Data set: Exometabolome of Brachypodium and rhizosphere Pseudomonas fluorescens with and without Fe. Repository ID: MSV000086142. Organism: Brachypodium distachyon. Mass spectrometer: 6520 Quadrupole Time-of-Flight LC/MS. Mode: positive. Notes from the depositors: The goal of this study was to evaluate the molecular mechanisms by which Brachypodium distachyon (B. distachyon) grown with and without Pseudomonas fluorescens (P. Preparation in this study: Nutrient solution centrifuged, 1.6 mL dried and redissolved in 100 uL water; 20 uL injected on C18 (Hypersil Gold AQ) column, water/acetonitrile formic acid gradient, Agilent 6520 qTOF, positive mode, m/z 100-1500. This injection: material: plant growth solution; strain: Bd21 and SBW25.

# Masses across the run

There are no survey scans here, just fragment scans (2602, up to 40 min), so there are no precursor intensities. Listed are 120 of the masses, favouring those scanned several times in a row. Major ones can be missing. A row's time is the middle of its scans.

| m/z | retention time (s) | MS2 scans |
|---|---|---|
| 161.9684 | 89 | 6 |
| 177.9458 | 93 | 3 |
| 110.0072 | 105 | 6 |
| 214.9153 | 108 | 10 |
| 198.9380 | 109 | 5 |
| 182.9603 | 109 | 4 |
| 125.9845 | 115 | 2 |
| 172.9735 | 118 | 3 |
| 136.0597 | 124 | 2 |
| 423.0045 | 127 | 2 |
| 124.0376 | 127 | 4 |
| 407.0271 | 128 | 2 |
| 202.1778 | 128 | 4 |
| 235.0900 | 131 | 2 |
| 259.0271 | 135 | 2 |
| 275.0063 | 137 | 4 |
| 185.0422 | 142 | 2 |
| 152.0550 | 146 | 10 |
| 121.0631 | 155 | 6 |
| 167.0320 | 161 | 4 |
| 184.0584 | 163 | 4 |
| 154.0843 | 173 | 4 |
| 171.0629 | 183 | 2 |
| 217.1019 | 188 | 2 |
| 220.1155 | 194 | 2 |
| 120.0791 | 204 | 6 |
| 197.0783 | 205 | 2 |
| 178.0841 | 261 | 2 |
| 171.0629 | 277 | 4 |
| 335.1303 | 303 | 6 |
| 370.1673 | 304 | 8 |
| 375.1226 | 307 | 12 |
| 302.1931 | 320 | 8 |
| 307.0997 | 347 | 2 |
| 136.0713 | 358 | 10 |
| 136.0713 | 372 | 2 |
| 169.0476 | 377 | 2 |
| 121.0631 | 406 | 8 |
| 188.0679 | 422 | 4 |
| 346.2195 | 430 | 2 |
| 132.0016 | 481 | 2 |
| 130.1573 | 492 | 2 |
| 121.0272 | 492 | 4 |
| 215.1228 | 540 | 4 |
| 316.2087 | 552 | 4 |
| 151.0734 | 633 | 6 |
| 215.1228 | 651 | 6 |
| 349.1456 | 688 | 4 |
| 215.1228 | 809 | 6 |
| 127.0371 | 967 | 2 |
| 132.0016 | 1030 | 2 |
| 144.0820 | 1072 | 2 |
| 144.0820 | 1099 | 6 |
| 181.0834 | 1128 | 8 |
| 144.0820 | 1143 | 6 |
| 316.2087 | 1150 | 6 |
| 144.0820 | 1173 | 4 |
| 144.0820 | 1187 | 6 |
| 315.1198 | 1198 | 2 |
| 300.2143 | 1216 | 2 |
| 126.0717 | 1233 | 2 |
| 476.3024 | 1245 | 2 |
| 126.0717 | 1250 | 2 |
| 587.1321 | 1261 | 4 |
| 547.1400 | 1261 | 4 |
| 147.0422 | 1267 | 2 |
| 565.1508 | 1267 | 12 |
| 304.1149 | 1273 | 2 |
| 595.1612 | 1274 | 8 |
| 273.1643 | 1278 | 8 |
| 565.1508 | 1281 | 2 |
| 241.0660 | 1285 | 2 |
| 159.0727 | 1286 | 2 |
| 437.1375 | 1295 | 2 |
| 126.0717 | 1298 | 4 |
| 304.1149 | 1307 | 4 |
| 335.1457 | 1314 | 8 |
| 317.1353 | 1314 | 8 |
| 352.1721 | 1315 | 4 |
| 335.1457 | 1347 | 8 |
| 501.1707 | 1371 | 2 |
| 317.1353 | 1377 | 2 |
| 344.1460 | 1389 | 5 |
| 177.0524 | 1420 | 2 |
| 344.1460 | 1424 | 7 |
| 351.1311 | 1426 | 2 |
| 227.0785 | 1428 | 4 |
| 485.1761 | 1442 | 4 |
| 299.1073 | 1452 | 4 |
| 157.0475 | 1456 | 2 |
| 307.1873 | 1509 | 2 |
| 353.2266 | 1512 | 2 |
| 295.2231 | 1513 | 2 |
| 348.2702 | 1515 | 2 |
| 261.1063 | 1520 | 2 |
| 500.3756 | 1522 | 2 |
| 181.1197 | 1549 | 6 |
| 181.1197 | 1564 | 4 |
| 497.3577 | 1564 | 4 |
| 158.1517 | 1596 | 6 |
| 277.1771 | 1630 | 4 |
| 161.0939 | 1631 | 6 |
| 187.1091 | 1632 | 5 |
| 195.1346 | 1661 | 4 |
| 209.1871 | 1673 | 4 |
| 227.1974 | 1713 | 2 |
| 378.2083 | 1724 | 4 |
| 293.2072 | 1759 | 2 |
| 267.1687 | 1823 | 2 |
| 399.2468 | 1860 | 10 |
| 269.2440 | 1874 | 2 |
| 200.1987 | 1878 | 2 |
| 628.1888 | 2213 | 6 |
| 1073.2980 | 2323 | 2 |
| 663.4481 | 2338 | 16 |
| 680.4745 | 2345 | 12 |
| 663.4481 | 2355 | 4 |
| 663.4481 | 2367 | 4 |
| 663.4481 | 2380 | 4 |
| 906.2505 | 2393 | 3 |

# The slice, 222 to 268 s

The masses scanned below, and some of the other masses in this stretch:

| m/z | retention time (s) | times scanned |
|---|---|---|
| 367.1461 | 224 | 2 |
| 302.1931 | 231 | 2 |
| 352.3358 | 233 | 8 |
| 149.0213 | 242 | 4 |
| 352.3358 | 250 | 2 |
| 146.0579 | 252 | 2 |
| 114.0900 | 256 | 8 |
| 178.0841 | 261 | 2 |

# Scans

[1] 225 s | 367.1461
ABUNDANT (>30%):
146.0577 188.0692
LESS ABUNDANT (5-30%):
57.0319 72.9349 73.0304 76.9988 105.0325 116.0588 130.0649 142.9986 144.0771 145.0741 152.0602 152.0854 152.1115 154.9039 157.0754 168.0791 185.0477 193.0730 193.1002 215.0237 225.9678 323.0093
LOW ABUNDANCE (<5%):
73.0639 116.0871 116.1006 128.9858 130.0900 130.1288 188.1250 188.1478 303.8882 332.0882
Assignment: Ion formula probably C17H23N2O7+.
Peak formulas, by exact mass: 193.1002 = C15H13+; 193.0730 = C10H11NO3+•; 188.0692 = C11H10NO2+ (C6H13NO5 lost); 168.0791 = C12H10N+ (C5H13NO7 lost); 157.0754 = C10H9N2+; 152.0602 = C12H8+•; 146.0577 = C9H8NO+; 145.0741 = C9H9N2+; 130.0649 = C9H8N+; 105.0325 = C7H5O+

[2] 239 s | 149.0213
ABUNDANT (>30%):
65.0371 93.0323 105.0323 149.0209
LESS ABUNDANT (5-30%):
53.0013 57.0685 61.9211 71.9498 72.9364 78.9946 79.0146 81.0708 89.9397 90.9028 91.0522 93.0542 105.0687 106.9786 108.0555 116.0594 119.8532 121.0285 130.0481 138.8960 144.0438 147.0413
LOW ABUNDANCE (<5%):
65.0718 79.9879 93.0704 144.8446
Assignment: Ion formula probably C8H5O3+. Much of the strong signal is not assigned to this ion.

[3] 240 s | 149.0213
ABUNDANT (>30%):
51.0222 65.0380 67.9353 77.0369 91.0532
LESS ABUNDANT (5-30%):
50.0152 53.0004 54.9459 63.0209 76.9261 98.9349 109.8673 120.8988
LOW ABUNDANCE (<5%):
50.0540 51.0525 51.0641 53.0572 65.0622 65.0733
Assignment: Ion formula probably C8H5O3+. This scan alone may not settle the call.
Peak formulas, by exact mass: 77.0369 = C6H5+ (C2O3 lost); 65.0380 = C5H5+ (C3O3 lost); 51.0222 = C4H3+ (C4H2O3 lost); 50.0152 = C4H2+•

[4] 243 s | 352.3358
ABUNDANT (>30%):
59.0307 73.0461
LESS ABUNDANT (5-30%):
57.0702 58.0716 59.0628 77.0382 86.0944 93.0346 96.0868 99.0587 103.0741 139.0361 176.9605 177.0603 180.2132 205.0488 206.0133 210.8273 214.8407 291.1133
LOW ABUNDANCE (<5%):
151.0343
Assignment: Small ions: 77.0382 C6H5+, 57.0702 C4H9+.

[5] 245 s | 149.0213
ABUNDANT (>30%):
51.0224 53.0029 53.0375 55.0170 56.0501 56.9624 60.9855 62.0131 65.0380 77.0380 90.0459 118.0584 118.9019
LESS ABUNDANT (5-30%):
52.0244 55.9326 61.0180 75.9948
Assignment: Small ions: 77.0380 C6H5+, 65.0380 C5H5+, 55.0170 C3H3O+, 53.0375 C4H5+, 51.0224 C4H3+.

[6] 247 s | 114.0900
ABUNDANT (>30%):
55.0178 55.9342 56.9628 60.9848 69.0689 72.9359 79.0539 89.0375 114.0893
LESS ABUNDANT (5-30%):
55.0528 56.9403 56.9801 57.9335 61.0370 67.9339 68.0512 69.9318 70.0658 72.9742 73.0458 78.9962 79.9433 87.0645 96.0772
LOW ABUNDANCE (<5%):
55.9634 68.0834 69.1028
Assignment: Ion formula C6H12NO+; adduct and structure open. This scan alone may not settle the call. Much of the strong signal is not assigned to this ion.

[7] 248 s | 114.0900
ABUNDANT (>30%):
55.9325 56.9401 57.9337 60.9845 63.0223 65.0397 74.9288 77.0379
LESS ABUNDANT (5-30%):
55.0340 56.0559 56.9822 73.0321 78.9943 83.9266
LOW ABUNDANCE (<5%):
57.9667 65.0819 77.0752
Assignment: Ion formula probably C6H12NO+. This scan alone may not settle the call. Much of the strong signal is not assigned to this ion.

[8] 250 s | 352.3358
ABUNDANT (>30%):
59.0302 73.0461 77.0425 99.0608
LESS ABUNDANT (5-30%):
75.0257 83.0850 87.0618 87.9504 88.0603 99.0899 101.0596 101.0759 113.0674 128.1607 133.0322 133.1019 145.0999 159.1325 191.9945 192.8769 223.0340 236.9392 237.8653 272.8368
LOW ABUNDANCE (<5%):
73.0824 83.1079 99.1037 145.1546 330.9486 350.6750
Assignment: Small ions: 145.0999 C11H13+, 101.0596 C5H9O2+, 99.0899 C5H11N2+, 83.0850 C6H11+.

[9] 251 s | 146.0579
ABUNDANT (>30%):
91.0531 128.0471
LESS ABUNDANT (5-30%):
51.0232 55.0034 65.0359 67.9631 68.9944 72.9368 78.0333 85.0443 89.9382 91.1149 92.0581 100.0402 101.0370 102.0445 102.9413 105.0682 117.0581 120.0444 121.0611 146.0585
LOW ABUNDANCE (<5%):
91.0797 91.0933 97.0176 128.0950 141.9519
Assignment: Ion formula C9H8NO+; adduct and structure open. This scan alone may not settle the call.

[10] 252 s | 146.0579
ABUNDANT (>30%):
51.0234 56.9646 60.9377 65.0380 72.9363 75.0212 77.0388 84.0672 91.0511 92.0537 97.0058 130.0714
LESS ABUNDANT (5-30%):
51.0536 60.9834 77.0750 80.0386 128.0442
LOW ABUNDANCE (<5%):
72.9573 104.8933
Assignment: Ion formula probably C9H8NO+. This scan alone may not settle the call. Much of the strong signal is not assigned to this ion.

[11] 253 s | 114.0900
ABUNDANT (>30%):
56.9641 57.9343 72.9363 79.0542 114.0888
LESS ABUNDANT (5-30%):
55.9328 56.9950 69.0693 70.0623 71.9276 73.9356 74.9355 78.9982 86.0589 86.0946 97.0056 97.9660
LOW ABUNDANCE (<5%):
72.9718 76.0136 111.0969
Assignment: Mass differences fit CO to 86.0946, C2H4 to 86.0589, H2O + NH3 to 79.0542, CH3NO to 69.0693. Small ions: 86.0589 C4H8NO+, 69.0693 C5H9+.

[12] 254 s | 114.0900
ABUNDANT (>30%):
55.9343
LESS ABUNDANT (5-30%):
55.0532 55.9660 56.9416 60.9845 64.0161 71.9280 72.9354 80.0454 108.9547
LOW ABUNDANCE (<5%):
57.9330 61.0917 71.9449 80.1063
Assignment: Reads as inorganic or metal-containing ion.

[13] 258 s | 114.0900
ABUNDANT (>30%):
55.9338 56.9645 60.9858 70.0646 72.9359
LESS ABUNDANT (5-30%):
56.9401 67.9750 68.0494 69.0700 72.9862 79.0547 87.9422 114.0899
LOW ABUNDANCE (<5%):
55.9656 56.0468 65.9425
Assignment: Ion formula probably C6H12NO+. Much of the strong signal is not assigned to this ion.

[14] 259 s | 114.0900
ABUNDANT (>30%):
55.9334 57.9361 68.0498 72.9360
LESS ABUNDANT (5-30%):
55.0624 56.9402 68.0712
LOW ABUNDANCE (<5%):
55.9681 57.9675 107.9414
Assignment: Reads as inorganic or metal-containing ion.

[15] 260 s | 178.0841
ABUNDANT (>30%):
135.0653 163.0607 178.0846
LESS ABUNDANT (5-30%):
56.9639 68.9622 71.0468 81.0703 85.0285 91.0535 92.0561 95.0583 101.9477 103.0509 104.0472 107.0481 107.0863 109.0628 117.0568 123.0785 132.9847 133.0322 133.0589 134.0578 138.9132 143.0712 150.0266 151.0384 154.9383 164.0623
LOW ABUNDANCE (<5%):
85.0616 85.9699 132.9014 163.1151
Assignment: Ion formula probably C10H12NO2+.
Peak formulas, by exact mass: 178.0846 = precursor; 163.0607 = C9H9NO2+•; 123.0785 = C8H11O+ (C2HNO lost); 117.0568 = C8H7N+•; 109.0628 = C7H9O+ (C3H3NO lost); 107.0481 = C7H7O+ (C3H5NO lost); 91.0535 = C7H7+ (C3H5NO2 lost); 85.0285 = C4H5O2+ (C6H7N lost); 81.0703 = C6H9+ (C4H3NO2 lost)

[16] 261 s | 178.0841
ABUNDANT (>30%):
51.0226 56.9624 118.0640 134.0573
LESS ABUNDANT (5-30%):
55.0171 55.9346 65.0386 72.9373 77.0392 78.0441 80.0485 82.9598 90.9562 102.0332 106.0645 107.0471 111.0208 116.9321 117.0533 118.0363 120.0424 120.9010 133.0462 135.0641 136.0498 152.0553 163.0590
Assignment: Ion formula probably C10H12NO2+. This scan alone may not settle the call. Much of the strong signal is not assigned to this ion.

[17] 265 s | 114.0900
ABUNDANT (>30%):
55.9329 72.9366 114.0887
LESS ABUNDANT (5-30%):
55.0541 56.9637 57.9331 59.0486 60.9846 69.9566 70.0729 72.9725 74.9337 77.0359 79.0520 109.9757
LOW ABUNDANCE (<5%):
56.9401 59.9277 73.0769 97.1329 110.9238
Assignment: Ion formula C6H12NO+; adduct and structure open. This scan alone may not settle the call. Much of the strong signal is not assigned to this ion.

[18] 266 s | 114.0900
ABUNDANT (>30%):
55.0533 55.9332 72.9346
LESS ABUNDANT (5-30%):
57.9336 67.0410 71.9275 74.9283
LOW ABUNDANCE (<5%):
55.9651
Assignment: Ion formula C6H12NO+; adduct and structure open. This scan alone may not settle the call. Much of the strong signal is not assigned to this ion.

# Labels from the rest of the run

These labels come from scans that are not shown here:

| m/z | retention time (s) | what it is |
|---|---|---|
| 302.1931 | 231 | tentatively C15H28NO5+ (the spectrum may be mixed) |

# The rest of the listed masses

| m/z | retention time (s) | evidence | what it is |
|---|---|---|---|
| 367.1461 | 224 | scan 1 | tentatively C17H23N2O7+ |
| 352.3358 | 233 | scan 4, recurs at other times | unknown (perhaps background, or a peak's tail) |
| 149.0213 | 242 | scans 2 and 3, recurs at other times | tentatively C8H5O3+ (the spectrum may be mixed) (perhaps background, or a peak's tail) |
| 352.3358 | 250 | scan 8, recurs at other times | unknown (perhaps background, or a peak's tail) |
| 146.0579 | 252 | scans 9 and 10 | probably C9H8NO+ |
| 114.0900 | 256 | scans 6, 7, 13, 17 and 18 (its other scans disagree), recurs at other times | probably C6H12NO+ (the spectrum may be mixed) (perhaps background, or a peak's tail) |
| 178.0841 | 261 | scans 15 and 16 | tentatively C10H12NO2+ |